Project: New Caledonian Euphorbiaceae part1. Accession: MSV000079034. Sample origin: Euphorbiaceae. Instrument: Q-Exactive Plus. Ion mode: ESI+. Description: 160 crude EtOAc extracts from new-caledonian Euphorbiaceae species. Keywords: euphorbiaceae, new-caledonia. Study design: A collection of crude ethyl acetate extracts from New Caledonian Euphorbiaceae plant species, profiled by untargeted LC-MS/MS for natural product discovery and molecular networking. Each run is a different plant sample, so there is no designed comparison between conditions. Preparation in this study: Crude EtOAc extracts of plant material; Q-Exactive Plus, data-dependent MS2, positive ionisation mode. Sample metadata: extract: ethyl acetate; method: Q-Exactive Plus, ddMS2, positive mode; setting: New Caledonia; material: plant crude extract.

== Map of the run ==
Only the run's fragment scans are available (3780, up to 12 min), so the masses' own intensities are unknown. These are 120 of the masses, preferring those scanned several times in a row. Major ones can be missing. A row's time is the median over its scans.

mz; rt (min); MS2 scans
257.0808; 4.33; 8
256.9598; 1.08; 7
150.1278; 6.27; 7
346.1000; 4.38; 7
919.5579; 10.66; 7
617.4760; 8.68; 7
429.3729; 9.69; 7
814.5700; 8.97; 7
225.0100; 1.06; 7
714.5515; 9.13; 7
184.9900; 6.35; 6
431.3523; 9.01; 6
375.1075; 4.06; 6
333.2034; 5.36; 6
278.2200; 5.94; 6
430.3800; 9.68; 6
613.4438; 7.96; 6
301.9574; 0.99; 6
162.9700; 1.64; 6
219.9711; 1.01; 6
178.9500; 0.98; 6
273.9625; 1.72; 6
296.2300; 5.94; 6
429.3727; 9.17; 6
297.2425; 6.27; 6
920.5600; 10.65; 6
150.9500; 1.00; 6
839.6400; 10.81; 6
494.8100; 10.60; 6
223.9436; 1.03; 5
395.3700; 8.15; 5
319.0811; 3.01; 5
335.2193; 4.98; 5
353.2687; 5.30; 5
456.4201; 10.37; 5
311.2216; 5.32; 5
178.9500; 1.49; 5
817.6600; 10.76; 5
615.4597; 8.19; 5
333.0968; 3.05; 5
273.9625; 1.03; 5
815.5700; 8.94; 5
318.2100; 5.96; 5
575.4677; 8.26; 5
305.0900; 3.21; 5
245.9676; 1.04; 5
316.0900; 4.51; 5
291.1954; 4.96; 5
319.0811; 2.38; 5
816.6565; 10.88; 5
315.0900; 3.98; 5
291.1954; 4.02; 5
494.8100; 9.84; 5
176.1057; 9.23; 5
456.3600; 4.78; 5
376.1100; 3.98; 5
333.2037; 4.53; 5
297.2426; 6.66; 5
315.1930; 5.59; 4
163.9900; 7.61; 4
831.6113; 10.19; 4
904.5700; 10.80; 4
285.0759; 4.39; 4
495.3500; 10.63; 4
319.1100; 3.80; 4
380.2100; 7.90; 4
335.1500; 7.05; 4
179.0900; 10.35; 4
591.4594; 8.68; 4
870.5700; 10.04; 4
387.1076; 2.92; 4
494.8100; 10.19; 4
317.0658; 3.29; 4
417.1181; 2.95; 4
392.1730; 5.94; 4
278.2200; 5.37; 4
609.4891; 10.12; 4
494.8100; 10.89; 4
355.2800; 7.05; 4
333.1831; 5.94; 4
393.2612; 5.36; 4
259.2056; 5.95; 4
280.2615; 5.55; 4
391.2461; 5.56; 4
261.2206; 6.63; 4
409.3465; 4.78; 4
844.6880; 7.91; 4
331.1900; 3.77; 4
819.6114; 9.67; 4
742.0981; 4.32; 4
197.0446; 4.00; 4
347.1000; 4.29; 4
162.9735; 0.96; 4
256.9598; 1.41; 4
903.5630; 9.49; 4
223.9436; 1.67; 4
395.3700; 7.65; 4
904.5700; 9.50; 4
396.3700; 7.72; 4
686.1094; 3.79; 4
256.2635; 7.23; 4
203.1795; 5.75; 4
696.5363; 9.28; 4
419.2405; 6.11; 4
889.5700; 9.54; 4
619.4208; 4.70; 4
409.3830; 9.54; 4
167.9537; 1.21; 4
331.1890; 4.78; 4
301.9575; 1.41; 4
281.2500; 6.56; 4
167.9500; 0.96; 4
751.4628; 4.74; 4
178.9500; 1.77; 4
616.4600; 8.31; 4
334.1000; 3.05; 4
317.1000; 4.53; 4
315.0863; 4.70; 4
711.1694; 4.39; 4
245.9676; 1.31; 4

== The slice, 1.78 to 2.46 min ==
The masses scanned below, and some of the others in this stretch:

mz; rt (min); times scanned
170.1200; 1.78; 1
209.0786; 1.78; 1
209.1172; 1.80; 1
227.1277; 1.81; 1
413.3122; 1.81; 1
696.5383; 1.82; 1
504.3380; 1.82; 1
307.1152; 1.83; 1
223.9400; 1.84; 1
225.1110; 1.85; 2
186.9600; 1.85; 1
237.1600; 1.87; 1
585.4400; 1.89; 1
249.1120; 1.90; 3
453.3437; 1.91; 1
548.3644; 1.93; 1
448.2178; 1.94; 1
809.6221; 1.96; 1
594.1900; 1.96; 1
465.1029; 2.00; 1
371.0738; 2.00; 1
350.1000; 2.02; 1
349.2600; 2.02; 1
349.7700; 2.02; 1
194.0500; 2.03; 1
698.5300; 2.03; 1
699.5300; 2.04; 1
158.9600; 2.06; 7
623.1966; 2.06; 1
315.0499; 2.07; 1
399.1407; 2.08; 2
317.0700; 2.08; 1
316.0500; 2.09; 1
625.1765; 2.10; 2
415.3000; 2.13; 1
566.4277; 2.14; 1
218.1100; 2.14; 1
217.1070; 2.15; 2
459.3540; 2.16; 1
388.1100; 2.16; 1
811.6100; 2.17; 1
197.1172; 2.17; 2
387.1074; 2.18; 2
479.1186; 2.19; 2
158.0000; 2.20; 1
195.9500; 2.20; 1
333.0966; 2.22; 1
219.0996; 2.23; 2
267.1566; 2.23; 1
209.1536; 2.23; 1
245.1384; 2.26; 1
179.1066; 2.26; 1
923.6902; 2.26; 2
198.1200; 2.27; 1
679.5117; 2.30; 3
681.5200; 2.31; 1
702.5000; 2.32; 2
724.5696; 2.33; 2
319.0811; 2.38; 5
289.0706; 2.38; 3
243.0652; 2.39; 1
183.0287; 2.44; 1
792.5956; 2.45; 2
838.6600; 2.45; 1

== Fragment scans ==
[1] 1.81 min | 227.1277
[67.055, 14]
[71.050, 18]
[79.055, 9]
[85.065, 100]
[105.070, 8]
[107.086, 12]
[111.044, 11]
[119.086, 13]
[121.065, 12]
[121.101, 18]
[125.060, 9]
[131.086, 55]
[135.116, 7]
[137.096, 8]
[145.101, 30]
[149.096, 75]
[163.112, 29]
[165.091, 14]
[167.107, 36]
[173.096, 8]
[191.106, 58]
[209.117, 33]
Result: [M+H]+ of C12H18O4. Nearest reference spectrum 12-hydroxyjasmonic acid, O=C(O)CC1CCC(=O)C1CC=CCCO; the fit is partial, so an isomer is as likely.
Fragment ions: 67.055 C5H7+ | 71.050 C4H7O+ | 79.055 C6H7+ | 85.065 C5H9O+ | 105.070 C8H9+ | 111.044 C6H7O2+ | 119.086 C9H11+ | 125.060 C7H9O2+ | 131.086 C10H11+ | 137.096 C9H13O+ (loss of C3H6O3) | 145.101 C11H13+ | 149.096 C10H13O+ (loss of C2H6O3) | 163.112 C11H15O+ (loss of CH2O2 + H2O) | 165.091 C10H13O2+ (loss of C2H6O2) | 167.107 C10H15O2+ (loss of C2H4O2) | 173.096 C12H13O+ (loss of 3 H2O) | 191.106 C12H15O2+ (loss of 2 H2O) | 209.117 C12H17O3+ (loss of H2O)

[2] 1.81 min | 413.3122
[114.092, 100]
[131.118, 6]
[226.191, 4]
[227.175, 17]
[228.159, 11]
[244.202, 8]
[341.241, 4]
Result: Fragments with one fitting formula: 131.118 C6H15N2O+, 114.092 C6H12NO+. Formula: undetermined. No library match.

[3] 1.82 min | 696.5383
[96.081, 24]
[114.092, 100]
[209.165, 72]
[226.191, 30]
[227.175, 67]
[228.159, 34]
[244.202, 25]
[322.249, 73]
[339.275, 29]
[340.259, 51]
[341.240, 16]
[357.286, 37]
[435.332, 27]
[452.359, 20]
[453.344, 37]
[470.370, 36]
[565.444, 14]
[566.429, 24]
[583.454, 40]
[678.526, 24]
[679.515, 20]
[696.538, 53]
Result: Fragments with one fitting formula: 114.092 C6H12NO+, 96.081 C6H10N+. Formula: undetermined. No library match.

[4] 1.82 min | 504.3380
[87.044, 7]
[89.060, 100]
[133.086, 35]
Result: Fragments with one fitting formula: 133.086 C6H13O3+, 89.060 C4H9O2+, 87.044 C4H7O2+. Formula: undetermined. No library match.

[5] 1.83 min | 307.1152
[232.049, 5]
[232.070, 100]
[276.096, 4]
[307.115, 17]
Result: Formula: undetermined. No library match.

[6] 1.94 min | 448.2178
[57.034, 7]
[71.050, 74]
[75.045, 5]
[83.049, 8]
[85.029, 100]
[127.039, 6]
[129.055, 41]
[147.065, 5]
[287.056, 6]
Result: 2-Phenylethyl D-rutinoside, C20H30O10, [M+NH4]+, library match (level 2). SMILES CC1OC(OCC2OC(OCCc3ccccc3)C(O)C(O)C2O)C(O)C(O)C1O A positional isomer or stereoisomer could give the same spectrum. Belongs to Organooxygen compounds.
Fragment ions: 57.034 C3H5O+ | 71.050 C4H7O+ | 75.045 C3H7O2+ | 83.049 C5H7O+ | 85.029 C4H5O2+ | 127.039 C6H7O3+ | 129.055 C6H9O3+

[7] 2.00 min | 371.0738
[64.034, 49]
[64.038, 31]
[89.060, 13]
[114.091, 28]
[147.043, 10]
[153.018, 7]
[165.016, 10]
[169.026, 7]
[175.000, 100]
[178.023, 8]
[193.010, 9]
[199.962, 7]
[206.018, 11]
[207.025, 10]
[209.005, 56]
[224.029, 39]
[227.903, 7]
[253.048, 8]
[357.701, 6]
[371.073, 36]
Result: Fragments with one fitting formula: 114.091 C6H12NO+, 89.060 C4H9O2+. Formula: undetermined. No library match.

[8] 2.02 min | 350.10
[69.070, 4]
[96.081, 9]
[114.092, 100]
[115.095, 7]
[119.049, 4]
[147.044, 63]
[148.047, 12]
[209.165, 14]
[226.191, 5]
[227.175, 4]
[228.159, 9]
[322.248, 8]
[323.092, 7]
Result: Fragments with one fitting formula: 114.092 C6H12NO+, 96.081 C6H10N+. Formula: undetermined. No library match.

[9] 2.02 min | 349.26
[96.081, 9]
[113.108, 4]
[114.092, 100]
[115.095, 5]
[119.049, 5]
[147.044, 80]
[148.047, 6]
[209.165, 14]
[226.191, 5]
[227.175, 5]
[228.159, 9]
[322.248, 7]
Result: Fragments with one fitting formula: 114.092 C6H12NO+, 96.081 C6H10N+. Formula: undetermined. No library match.

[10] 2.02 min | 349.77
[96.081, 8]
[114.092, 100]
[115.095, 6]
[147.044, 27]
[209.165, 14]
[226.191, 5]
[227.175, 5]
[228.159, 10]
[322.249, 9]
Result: Fragments with one fitting formula: 114.092 C6H12NO+, 96.081 C6H10N+. Formula: undetermined. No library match.

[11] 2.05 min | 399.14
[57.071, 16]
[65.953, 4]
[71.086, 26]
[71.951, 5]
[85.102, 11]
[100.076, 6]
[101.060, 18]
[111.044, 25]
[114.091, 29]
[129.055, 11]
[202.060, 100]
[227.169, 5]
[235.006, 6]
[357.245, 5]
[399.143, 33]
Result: Fragments with one fitting formula: 129.055 C6H9O3+, 114.091 C6H12NO+, 111.044 C6H7O2+, 101.060 C5H9O2+, 100.076 C5H10NO+, 85.102 C6H13+, 71.086 C5H11+, 57.071 C4H9+. Formula: undetermined. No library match.

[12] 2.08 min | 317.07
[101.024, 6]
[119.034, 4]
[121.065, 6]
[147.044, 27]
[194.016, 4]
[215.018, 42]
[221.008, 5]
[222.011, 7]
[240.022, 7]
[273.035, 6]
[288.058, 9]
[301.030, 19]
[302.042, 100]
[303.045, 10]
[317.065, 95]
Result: Fragments with one fitting formula: 121.065 C8H9O+, 101.024 C4H5O3+. Formula: undetermined. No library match.

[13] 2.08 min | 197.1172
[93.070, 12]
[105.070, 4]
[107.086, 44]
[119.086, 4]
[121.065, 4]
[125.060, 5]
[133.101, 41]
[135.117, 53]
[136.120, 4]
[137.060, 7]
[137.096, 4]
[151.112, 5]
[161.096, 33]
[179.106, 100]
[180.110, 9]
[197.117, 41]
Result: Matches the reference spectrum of Loliolide. Formula C11H16O3, ion [M+H]+, structure CC1(C)CC(O)CC2(C)OC(=O)C=C12.
Fragment ions: 93.070 C7H9+ | 105.070 C8H9+ (loss of C3H8O3) | 107.086 C8H11+ (loss of C3H6O3) | 119.086 C9H11+ (loss of C2H6O3) | 121.065 C8H9O+ (loss of C3H8O2) | 133.101 C10H13+ (loss of CH2O2 + H2O) | 135.117 C10H15+ (loss of CH2O3) | 137.060 C8H9O2+ (loss of C3H8O) | 137.096 C9H13O+ (loss of C2H4O2) | 151.112 C10H15O+ (loss of CH2O2) | 161.096 C11H13O+ (loss of 2 H2O) | 179.106 C11H15O2+ (loss of H2O) | 197.117 C11H17O3+ (precursor)

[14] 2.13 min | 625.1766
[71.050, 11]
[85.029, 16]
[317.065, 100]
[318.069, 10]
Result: C28H32O16, seen as [M+H]+. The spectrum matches isorhamnetin-3-O-rutinoside, COc1cc(-c2oc3cc(O)cc(O)c3c(=O)c2OC2OC(COC3OC(C)C(O)C(O)C3O)C(O)C(O)C2O)ccc1O (MSI level 2). No standard was run, so an isomer is possible. Class: Phenylpropanoids and polyketides / Flavonoids.
Fragment ions: 71.050 C4H7O+ | 85.029 C4H5O2+ | 317.065 C16H13O7+

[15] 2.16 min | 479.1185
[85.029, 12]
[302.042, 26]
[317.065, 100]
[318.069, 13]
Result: Level 2: Isorhamnetin-3-O-glucoside | C22H22O12 | [M+H]+ | COc1cc(-c2oc3cc(O)cc(O)c3c(=O)c2OC2OC(CO)C(O)C(O)C2O)ccc1O A positional isomer or stereoisomer could give the same spectrum. Compound class: Phenylpropanoids and polyketides > Flavonoids.
Fragment ions: 85.029 C4H5O2+ | 302.042 C15H10O7+• | 317.065 C16H13O7+

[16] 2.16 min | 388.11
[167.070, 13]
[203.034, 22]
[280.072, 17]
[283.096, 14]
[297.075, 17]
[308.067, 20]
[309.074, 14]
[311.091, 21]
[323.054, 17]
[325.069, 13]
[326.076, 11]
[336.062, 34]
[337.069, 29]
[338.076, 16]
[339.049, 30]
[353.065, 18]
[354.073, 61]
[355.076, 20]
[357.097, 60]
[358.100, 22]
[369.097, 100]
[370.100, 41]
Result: Ion C20H19O8+, likely [M+H]+ of C20H18O8; structure open. What was isolated is the M+1 isotope of that ion. (p = 0.75)

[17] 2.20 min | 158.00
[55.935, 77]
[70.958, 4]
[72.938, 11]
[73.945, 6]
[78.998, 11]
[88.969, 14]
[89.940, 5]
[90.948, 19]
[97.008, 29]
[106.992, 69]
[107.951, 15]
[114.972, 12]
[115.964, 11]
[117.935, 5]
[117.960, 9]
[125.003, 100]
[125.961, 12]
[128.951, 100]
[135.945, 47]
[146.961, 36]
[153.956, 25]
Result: Likely inorganic or metal-containing ion. (p = 0.80)

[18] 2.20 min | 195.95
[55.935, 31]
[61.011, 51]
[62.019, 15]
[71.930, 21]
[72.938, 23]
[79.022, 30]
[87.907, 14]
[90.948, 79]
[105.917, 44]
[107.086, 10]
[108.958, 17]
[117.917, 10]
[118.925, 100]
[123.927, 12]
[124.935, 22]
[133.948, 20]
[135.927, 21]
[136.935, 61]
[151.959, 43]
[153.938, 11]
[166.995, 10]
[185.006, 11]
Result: Likely inorganic or metal-containing ion. (p = 0.80)

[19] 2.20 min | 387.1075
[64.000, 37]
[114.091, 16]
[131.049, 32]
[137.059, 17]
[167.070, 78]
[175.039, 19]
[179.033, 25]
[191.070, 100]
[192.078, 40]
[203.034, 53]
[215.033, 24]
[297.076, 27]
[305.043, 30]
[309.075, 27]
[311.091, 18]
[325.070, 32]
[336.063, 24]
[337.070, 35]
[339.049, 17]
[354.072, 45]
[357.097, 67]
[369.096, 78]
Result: Fragments with one fitting formula: 131.049 C9H7O+, 114.091 C6H12NO+. Formula: undetermined. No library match.

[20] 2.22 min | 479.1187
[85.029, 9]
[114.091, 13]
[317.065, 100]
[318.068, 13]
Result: Fragments with one fitting formula: 114.091 C6H12NO+, 85.029 C4H5O2+. Formula: undetermined. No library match.

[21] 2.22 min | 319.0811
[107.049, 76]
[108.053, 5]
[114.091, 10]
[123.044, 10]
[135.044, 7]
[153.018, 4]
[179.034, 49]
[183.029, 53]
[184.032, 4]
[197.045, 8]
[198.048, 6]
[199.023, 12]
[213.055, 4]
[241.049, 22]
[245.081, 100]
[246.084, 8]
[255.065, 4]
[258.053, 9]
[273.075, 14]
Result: Fragments with one fitting formula: 123.044 C7H7O2+, 114.091 C6H12NO+, 107.049 C7H7O+. Formula: undetermined. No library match.

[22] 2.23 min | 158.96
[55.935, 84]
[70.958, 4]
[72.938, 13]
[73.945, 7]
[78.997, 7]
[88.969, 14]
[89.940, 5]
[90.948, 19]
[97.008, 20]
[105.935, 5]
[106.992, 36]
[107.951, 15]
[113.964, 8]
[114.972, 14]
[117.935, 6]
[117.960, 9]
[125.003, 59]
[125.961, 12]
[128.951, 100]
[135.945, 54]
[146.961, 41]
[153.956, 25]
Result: Likely inorganic or metal-containing ion. (p = 0.80)

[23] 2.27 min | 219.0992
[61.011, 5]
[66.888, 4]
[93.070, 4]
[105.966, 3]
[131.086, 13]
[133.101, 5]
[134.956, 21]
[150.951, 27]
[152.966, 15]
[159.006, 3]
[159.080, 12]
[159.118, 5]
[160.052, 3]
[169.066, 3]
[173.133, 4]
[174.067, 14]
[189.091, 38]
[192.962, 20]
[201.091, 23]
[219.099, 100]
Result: Appears at about the same time as scan 13, and the two masses fit one molecule, C11H16O3, as [M+H]+ there and [M+Na]+ here. From this scan alone: Fragments with one fitting formula: 133.101 C10H13+, 93.070 C7H9+. Formula: undetermined. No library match.

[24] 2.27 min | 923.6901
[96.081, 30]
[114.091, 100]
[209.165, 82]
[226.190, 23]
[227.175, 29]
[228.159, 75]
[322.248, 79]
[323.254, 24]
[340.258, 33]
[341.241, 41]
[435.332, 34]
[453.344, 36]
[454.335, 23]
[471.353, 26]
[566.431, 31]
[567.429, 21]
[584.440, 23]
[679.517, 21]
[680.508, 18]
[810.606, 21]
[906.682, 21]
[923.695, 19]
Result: Fragments with one fitting formula: 114.091 C6H12NO+, 96.081 C6H10N+. Formula: undetermined. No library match.

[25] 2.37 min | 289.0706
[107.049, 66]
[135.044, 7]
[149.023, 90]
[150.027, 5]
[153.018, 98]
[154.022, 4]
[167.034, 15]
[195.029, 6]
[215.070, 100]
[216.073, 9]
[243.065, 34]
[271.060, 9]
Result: Neutral formula C15H12O6 ([M+H]+); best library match Dihydrokaempferol, SMILES O=C1c2c(O)cc(O)cc2OC(c2ccc(O)cc2)C1O.
Fragment ions: 107.049 C7H7O+ | 135.044 C8H7O2+ | 149.023 C8H5O3+ | 153.018 C7H5O4+ | 167.034 C8H7O4+ | 195.029 C9H7O5+ (loss of C6H6O) | 215.070 C13H11O3+ (loss of C2H2O3) | 243.065 C14H11O4+ (loss of CH2O2) | 271.060 C15H11O5+ (loss of H2O)

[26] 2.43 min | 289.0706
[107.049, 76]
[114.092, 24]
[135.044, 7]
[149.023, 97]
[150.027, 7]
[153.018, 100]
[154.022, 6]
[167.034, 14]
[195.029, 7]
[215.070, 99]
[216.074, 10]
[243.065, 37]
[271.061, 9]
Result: [M+H]+, C15H12O6, O=C1c2c(O)cc(O)cc2OC(c2ccc(O)cc2)C1O, Dihydrokaempferol [level 2]. Class: Phenylpropanoids and polyketides / Flavonoids.
Fragment ions: 107.049 C7H7O+ | 135.044 C8H7O2+ | 149.023 C8H5O3+ | 153.018 C7H5O4+ | 167.034 C8H7O4+ | 195.029 C9H7O5+ (loss of C6H6O) | 215.070 C13H11O3+ (loss of C2H2O3) | 243.065 C14H11O4+ (loss of CH2O2) | 271.061 C15H11O5+ (loss of H2O)

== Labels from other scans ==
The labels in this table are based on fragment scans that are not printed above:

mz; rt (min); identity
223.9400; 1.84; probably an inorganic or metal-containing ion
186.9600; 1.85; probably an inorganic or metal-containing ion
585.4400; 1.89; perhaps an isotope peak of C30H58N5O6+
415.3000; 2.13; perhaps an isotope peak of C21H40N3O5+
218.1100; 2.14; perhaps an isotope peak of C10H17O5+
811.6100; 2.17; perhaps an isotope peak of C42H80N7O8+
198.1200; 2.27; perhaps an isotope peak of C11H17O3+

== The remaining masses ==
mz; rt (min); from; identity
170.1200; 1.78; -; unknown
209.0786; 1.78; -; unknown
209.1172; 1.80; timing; probably [M+H-H2O]+ of the molecule that gives 227.1277 (tentatively 12-hydroxyjasmonic acid or an isomer)
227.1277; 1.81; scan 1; tentatively 12-hydroxyjasmonic acid or an isomer, C12H18O4 [M+H]+
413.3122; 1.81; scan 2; unknown
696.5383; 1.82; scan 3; unknown
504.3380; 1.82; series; probably an ethoxylated polymer, in a series with steps of C2H4O
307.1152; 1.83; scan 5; unknown
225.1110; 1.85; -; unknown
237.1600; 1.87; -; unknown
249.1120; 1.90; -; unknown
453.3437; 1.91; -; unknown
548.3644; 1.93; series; probably an ethoxylated polymer, in a series with steps of C2H4O
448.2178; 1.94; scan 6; putatively 2-Phenylethyl D-rutinoside or an isomer, C20H30O10 [M+NH4]+
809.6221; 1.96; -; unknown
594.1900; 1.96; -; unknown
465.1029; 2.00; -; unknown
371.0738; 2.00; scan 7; unknown
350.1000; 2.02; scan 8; unknown
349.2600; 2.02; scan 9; unknown
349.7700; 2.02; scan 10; unknown
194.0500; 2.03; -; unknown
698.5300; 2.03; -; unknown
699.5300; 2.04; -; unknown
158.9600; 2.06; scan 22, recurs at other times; probably an inorganic or metal-containing ion (perhaps background, or a peak's tail)
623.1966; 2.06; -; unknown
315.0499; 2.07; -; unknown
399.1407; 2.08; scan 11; unknown
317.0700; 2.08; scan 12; unknown
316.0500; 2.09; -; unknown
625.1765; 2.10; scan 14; putatively isorhamnetin-3-O-rutinoside or an isomer, C28H32O16 [M+H]+
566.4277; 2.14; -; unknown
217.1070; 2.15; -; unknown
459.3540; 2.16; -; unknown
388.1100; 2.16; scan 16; perhaps an isotope peak of C20H19O8+
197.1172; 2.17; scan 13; putatively Loliolide, C11H16O3 [M+H]+
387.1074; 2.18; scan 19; unknown
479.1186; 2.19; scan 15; putatively Isorhamnetin-3-O-glucoside or an isomer, C22H22O12 [M+H]+
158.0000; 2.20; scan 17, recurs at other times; probably an inorganic or metal-containing ion (perhaps background, or a peak's tail)
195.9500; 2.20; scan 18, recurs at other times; probably an inorganic or metal-containing ion (perhaps background, or a peak's tail)
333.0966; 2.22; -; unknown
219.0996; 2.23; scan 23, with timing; probably [M+Na]+ of the molecule that gives 197.1172 (putatively Loliolide)
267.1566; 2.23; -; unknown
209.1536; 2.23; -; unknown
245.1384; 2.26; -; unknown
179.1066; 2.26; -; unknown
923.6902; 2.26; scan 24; unknown
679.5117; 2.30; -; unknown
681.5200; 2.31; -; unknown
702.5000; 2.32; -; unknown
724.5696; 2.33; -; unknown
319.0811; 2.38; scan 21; unknown
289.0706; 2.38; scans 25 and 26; putatively Dihydrokaempferol, C15H12O6 [M+H]+
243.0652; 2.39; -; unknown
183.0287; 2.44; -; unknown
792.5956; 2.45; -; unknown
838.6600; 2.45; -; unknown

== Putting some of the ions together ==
- At 1.81 min, 2 masses probably come from one molecule, tentatively 12-hydroxyjasmonic acid or an isomer (C12H18O4): 227.1277 [M+H]+ and 209.1172 [M+H-H2O]+.
- At 2.17 min, 2 masses probably come from one molecule, putatively Loliolide (C11H16O3): 197.1172 [M+H]+ and 219.0996 [M+Na]+.